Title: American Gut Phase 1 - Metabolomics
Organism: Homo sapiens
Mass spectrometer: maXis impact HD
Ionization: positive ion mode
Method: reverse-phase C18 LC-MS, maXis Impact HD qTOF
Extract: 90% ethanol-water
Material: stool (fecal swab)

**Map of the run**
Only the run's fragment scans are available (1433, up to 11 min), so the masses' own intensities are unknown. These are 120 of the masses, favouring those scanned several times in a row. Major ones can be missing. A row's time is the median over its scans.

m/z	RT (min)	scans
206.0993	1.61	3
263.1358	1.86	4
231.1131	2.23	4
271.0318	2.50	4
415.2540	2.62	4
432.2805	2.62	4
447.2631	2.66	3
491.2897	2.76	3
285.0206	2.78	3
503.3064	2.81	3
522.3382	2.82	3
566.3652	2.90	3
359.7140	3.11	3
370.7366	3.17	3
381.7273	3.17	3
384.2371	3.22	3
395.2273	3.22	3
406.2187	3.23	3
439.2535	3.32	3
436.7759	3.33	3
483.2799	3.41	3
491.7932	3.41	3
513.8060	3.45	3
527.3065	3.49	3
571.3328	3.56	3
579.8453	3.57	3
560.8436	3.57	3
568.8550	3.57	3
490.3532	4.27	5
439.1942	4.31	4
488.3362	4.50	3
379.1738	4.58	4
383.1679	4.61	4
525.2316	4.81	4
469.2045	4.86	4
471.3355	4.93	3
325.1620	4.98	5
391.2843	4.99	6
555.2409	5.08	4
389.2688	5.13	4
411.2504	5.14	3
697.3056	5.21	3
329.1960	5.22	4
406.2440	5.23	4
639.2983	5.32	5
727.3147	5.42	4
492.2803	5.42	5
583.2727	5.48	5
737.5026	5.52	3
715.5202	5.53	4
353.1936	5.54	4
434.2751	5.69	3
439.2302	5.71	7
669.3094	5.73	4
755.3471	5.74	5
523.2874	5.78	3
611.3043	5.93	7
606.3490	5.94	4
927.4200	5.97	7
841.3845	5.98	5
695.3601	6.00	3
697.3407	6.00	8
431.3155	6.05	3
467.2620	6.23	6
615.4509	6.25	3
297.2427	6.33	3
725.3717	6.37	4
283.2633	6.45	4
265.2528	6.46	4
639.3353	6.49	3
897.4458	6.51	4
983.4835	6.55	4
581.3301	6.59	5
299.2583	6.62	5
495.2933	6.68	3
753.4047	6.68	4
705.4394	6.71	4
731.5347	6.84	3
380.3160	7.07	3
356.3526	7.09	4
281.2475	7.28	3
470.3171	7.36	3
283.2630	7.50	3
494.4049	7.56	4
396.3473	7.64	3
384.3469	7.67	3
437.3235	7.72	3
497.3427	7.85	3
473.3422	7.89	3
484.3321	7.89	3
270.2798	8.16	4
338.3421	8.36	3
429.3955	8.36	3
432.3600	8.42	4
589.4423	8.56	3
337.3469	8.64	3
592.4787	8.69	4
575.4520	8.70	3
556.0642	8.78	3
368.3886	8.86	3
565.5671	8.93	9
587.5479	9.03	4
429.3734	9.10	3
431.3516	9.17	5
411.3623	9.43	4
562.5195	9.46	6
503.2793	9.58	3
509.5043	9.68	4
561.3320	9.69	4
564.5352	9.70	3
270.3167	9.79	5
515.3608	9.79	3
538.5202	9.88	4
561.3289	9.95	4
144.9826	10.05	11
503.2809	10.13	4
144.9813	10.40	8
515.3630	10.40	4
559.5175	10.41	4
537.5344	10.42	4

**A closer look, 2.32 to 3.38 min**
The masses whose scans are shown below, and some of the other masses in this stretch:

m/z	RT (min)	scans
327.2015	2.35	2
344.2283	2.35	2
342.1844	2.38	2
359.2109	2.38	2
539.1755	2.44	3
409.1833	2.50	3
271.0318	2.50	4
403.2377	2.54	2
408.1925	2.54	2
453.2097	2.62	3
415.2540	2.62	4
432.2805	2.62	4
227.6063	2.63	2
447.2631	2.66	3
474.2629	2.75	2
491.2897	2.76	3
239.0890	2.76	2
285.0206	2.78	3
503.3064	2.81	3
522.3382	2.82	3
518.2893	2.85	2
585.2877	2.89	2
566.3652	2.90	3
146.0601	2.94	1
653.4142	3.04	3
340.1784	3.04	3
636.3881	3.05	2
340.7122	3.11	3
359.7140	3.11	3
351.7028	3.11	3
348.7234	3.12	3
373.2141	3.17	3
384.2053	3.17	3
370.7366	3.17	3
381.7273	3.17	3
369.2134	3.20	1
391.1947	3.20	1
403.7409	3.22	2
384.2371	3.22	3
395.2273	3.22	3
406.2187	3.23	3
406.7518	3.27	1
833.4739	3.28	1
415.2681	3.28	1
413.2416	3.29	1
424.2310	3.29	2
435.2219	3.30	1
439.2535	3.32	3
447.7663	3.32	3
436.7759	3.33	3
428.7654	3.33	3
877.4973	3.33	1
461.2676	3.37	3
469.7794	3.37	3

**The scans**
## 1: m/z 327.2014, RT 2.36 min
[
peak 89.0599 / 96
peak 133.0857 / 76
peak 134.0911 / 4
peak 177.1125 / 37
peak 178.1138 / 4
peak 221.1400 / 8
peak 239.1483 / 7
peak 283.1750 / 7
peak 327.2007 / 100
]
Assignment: The ion is C14H31O8+. Confidence 1.00. Likely class: Organooxygen compounds.
Peaks: 327.2007 precursor | 283.1750 C12H27O7+ (loss of C2H4O) | 239.1483 C10H23O6+ (loss of C4H8O2) | 177.1125 C8H17O4+ (loss of C6H14O4) | 133.0857 C6H13O3+ (loss of C8H18O5) | 89.0599 C4H9O2+

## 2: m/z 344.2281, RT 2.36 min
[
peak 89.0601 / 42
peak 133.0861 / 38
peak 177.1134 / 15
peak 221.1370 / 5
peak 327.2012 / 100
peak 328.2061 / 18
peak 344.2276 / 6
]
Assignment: heptaethylene glycol, OCCOCCOCCOCCOCCOCCOCCO; C14H30O8, [M+NH4]+. No standard was run. Confidence 0.97. Likely class: Organooxygen compounds.
Peaks: 344.2276 precursor | 327.2012 C14H31O8+ (loss of NH3) | 177.1134 C11H15NO+• | 133.0861 C6H13O3+ (piece *CCOCCOCCO) | 89.0601 C4H9O2+ (piece *CCOCCO)
Candidates for C14H30O8 [M+NH4]+, with the chance of each: heptaethylene glycol, OCCOCCOCCOCCOCCOCCOCCO, p=0.97 | something else, p=0.03

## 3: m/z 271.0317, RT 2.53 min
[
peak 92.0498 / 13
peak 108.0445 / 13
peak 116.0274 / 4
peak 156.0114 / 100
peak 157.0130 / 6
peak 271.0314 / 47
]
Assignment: C9H10N4O2S2, seen as [M+H]+. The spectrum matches sulfamethizole, Cc1nnc(NS(=O)(=O)c2ccc(N)cc2)s1 (MSI level 2).
Peaks: 271.0314 precursor | 156.0114 C6H6NO2S+ (piece *S(=O)(=O)c1ccc(N)cc1) | 116.0274 C3H6N3S+ (loss of C6H5NO2S) | 108.0445 C6H6NO+ (loss of C3H5N3OS2) | 92.0498 C6H6N+ (piece *c1ccc(N)cc1)

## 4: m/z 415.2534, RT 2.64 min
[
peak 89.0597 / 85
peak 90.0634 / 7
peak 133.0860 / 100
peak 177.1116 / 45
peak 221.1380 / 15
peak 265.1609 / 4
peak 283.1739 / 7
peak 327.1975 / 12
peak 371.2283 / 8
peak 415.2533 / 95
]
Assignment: Putatively Nonaethylene glycol (C18H38O10, [M+H]+): C(COCCOCCOCCOCCOCCOCCOCCO)OCCO.
Peaks: 415.2533 precursor | 371.2283 C16H35O9+ (loss of C2H4O) | 283.1739 C12H27O7+ (piece *OCCOCCOCCOCCOCCOCCO) | 221.1380 C10H21O5+ (piece *CCOCCOCCOCCOCCO) | 177.1116 C8H17O4+ (piece *CCOCCOCCOCCO) | 133.0860 C6H13O3+ (piece *CCOCCOCCO) | 89.0597 C4H9O2+ (piece *CCOCCO)

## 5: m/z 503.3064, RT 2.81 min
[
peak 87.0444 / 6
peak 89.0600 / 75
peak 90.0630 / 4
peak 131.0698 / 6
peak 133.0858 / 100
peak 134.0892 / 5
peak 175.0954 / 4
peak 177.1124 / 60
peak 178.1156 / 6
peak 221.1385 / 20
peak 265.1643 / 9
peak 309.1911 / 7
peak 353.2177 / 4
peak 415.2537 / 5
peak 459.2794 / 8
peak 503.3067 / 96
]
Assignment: [M+H]+, C22H46O12, OCCOCCOCCOCCOCCOCCOCCOCCOCCOCCOCCO, undecaethylene glycol [level 2].
Peaks: 503.3067 precursor | 265.1643 C12H25O6+ (piece *CCOCCOCCOCCOCCOCCO) | 221.1385 C10H21O5+ (piece *CCOCCOCCOCCOCCO) | 177.1124 C8H17O4+ (piece *CCOCCOCCOCCO) | 175.0954 C8H15O4+ | 133.0858 C6H13O3+ (piece *CCOCCOCCO) | 131.0698 C6H11O3+ | 89.0600 C4H9O2+ (piece *CCOCCO) | 87.0444 C4H7O2+

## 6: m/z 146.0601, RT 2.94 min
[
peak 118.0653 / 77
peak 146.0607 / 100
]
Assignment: The ion is C9H8NO+. Confidence 1.00.
Peaks: 146.0607 precursor | 118.0653 C8H8N+ (loss of CO)

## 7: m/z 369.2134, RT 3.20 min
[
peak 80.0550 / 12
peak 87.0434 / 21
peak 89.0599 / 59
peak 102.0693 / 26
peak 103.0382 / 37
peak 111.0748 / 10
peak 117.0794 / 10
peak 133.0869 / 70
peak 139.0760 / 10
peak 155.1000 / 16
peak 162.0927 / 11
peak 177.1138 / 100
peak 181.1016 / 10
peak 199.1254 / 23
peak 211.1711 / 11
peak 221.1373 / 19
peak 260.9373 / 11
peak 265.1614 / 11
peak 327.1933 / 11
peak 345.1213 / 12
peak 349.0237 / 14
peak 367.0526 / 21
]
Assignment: Reads as magnesium adduct ion (MgC15H36NO5Cl+). Confidence 0.52.

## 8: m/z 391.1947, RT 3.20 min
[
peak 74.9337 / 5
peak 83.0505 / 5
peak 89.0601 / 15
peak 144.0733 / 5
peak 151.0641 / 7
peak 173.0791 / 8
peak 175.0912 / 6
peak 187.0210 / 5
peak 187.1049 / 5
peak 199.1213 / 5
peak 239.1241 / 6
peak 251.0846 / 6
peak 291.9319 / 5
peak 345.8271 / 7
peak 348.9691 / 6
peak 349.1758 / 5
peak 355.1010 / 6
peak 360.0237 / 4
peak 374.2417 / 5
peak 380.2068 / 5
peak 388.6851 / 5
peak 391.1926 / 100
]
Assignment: Best ion formula, uncertain: C16H32NaO9+. Another ion of the same compound would help confirm this.

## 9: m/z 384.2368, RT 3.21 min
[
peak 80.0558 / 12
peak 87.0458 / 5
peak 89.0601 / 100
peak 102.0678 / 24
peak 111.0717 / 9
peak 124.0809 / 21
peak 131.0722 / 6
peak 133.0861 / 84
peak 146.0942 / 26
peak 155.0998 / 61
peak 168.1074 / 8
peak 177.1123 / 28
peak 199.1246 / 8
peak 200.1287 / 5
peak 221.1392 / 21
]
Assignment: Best ion formula, uncertain: C20H34NO6+. A better scan would help confirm this. Confidence 0.78.
Peaks: 221.1392 C10H21O5+ (loss of C10H13NO) | 200.1287 C10H18NO3+ (loss of C10H16O3) | 177.1123 C8H17O4+ | 133.0861 C6H13O3+ | 89.0601 C4H9O2+

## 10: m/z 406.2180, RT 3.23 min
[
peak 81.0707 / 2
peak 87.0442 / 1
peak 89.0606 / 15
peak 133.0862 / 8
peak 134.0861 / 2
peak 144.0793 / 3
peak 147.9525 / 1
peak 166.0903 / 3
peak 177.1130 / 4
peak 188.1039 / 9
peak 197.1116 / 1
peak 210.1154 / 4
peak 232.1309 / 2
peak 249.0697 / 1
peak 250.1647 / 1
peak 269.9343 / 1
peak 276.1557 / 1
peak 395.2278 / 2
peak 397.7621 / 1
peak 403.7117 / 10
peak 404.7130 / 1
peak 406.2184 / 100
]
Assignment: Reads as magnesium adduct ion (MgC16H35N4O4Cl+). Confidence 0.51.

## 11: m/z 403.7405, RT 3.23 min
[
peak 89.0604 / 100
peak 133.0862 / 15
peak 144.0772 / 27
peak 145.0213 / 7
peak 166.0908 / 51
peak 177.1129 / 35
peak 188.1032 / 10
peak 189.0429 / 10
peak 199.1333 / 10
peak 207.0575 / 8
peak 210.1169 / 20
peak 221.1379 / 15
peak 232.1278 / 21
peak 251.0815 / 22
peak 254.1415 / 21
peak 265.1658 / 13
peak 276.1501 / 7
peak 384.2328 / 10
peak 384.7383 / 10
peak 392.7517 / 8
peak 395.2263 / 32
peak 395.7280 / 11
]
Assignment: Low-mass fragments fit 133.0862 C6H13O3+, 89.0604 C4H9O2+. No formula scored well. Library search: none.

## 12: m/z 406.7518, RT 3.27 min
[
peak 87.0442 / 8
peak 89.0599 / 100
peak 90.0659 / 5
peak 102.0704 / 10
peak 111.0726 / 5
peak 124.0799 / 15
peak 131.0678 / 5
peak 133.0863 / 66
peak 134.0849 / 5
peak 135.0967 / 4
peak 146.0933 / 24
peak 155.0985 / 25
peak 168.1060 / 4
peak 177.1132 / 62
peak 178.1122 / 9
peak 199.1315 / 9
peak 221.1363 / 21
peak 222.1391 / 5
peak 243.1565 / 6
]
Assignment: Low-mass fragments fit 133.0863 C6H13O3+, 89.0599 C4H9O2+, 87.0442 C4H7O2+. No formula scored well. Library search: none.

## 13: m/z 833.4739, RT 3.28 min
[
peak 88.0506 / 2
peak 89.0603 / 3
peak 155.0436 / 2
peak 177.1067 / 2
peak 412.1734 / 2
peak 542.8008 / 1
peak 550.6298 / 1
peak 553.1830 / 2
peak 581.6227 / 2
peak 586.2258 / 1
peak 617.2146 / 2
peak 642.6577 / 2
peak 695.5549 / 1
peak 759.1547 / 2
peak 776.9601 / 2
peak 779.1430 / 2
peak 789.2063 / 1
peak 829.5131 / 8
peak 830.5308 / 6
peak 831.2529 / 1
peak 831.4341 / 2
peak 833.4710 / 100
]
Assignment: Best ion formula, uncertain: C36H74NaO19+. Another ion of the same compound would help confirm this.

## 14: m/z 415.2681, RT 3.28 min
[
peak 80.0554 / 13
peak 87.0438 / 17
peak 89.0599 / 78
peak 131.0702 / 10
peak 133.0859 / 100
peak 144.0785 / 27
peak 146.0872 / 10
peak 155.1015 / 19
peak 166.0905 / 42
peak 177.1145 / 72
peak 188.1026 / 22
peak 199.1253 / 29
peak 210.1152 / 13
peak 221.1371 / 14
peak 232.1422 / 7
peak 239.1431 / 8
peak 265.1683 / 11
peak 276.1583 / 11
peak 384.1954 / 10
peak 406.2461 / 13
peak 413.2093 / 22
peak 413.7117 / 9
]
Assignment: Low-mass fragments fit 133.0859 C6H13O3+, 89.0599 C4H9O2+, 87.0438 C4H7O2+. No formula scored well. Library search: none.

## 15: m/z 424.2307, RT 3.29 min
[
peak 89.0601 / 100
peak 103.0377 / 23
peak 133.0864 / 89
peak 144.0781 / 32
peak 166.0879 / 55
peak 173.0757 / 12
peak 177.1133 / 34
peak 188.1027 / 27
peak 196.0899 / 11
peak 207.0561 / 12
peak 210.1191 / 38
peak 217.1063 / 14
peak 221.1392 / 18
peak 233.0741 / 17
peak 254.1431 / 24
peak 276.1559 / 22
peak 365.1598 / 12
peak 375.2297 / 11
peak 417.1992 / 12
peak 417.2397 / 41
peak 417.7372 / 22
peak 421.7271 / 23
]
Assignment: Best ion formula, uncertain: C22H34NO7+. A better scan would help confirm this.

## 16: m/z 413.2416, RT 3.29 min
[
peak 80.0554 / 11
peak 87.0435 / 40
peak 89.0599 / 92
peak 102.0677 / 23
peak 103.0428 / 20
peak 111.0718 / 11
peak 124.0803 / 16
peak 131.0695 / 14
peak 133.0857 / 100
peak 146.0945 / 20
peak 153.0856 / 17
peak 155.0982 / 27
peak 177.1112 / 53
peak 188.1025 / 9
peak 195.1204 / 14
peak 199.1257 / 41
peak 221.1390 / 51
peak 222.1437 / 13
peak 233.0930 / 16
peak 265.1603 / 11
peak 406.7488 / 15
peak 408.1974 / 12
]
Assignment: Reads as magnesium adduct ion (MgC15H39N3O6S+). Confidence 0.61.

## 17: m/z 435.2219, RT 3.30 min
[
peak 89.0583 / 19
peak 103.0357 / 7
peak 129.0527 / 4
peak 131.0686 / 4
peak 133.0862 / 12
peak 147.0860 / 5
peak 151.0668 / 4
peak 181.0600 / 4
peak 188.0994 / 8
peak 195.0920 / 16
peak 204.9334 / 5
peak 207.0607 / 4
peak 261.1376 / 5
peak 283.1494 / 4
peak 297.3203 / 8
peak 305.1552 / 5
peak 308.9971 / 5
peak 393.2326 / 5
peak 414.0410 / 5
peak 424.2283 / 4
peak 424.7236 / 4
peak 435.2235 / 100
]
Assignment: Low-mass fragments fit 133.0862 C6H13O3+. No formula scored well. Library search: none.

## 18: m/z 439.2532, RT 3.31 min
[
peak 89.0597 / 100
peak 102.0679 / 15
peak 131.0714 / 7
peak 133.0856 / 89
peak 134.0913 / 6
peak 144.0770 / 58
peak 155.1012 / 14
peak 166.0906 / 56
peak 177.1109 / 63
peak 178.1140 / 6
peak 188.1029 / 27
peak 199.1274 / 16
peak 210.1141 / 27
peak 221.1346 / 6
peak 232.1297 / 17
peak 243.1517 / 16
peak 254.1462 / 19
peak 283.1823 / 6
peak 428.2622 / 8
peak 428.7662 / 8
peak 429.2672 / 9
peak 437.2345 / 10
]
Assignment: Best ion formula, uncertain: C20H39O10+. A better scan would help confirm this. Confidence 0.75.
Peaks: 177.1109 C8H17O4+ | 133.0856 C6H13O3+ | 89.0597 C4H9O2+

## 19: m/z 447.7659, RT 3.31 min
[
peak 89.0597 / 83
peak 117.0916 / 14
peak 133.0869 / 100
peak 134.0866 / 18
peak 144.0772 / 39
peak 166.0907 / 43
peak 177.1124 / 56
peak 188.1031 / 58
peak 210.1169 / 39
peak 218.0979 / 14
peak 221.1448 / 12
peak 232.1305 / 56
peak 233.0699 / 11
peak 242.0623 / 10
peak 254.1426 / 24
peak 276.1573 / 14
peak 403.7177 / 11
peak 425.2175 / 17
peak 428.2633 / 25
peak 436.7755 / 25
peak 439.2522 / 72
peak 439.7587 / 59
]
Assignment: Low-mass fragments fit 117.0916 C6H13O2+, 89.0597 C4H9O2+. No formula scored well. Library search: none.

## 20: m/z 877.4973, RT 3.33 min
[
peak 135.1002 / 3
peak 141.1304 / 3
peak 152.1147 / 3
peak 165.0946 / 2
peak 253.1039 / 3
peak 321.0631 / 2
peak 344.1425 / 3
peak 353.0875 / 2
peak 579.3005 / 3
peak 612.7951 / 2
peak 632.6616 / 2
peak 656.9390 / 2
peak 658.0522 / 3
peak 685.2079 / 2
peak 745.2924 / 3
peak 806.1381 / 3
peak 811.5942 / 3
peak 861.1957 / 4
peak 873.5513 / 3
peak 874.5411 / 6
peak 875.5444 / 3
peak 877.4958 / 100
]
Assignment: Best ion formula, uncertain: C38H78NaO20+. Another ion of the same compound would help confirm this.

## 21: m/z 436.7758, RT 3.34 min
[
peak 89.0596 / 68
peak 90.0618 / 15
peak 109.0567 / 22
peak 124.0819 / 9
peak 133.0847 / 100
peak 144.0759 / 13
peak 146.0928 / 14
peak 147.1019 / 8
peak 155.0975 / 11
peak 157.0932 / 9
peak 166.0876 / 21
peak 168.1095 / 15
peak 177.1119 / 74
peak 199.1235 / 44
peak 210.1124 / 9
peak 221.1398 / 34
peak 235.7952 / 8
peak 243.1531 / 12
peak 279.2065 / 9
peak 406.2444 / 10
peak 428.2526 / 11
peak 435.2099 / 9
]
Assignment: Low-mass fragments fit 147.1019 C7H15O3+, 144.0759 C5H10N3O2+, 89.0596 C4H9O2+. No formula scored well. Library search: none.

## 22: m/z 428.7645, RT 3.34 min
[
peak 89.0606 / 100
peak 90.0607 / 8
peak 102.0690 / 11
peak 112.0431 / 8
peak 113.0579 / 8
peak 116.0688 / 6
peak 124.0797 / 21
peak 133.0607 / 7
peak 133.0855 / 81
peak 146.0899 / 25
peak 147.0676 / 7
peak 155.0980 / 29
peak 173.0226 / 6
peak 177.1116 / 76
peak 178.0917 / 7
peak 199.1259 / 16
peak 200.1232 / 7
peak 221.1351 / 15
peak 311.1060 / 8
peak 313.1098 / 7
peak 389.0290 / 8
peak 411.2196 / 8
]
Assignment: No formula scored well. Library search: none.

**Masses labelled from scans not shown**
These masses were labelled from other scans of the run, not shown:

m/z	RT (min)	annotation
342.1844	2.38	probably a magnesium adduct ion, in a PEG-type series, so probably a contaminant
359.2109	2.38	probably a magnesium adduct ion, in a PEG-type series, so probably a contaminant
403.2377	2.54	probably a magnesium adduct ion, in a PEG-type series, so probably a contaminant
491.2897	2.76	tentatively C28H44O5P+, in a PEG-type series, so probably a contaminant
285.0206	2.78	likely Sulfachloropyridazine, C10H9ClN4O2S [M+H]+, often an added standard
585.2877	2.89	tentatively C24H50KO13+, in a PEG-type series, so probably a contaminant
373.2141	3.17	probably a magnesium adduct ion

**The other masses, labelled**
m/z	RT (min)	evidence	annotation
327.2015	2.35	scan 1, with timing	probably [M+H]+ of the molecule that gives 344.2283 (heptaethylene glycol), usually a lab contaminant
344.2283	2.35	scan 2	heptaethylene glycol, C14H30O8 [M+NH4]+, usually a lab contaminant
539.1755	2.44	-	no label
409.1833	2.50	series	likely an ethoxylated polymer, in a series 44.026 Da apart in neutral mass
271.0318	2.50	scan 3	putatively sulfamethizole, C9H10N4O2S2 [M+H]+, often an added standard
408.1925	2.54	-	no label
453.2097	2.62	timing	probably [M+K]+ of the molecule that gives 415.2540 (putatively Nonaethylene glycol), usually a lab contaminant
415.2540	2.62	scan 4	putatively Nonaethylene glycol, C18H38O10 [M+H]+, usually a lab contaminant
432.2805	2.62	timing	probably [M+NH4]+ of the molecule that gives 415.2540 (putatively Nonaethylene glycol), usually a lab contaminant
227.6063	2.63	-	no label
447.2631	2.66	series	likely an ethoxylated polymer, in a series 44.026 Da apart in neutral mass
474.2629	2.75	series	likely an ethoxylated polymer, in a series 44.026 Da apart in neutral mass
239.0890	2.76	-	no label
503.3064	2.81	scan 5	putatively undecaethylene glycol, C22H46O12 [M+H]+, usually a lab contaminant
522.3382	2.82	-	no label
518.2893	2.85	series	likely an ethoxylated polymer, in a series 44.026 Da apart in neutral mass
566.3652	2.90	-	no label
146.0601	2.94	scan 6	C9H8NO+
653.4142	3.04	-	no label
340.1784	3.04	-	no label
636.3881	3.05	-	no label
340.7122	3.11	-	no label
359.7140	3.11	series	likely an ethoxylated polymer, in a series 44.026 Da apart in neutral mass
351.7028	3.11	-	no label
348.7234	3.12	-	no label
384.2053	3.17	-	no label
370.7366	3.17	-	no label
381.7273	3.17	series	likely an ethoxylated polymer, in a series 44.026 Da apart in neutral mass
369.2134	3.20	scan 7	probably a magnesium adduct ion
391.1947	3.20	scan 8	tentatively C16H32NaO9+
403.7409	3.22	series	likely an ethoxylated polymer, in a series 44.026 Da apart in neutral mass
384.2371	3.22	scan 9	tentatively C20H34NO6+
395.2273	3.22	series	likely an ethoxylated polymer, in a series 44.026 Da apart in neutral mass
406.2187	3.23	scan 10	probably a magnesium adduct ion
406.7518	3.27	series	likely an ethoxylated polymer, in a series 44.026 Da apart in neutral mass
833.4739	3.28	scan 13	tentatively C36H74NaO19+
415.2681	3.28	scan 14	no label
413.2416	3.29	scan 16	probably a magnesium adduct ion
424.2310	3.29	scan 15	tentatively C22H34NO7+
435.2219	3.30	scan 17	no label
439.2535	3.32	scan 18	tentatively C20H39O10+, in a PEG-type series, so probably a contaminant
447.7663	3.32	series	likely an ethoxylated polymer, in a series 44.026 Da apart in neutral mass
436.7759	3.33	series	likely an ethoxylated polymer, in a series 44.026 Da apart in neutral mass
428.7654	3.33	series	likely an ethoxylated polymer, in a series 44.026 Da apart in neutral mass
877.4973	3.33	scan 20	tentatively C38H78NaO20+
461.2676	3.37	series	likely an ethoxylated polymer, in a series 44.026 Da apart in neutral mass
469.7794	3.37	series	likely an ethoxylated polymer, in a series 44.026 Da apart in neutral mass

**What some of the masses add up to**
- At 2.35 min, 2 masses probably come from one molecule, heptaethylene glycol (C14H30O8), usually a lab contaminant: 344.2283 [M+NH4]+ and 327.2015 [M+H]+.
- At 2.62 min, 3 masses probably come from one molecule, putatively Nonaethylene glycol (C18H38O10), usually a lab contaminant: 415.2540 [M+H]+, 432.2805 [M+NH4]+ and 453.2097 [M+K]+.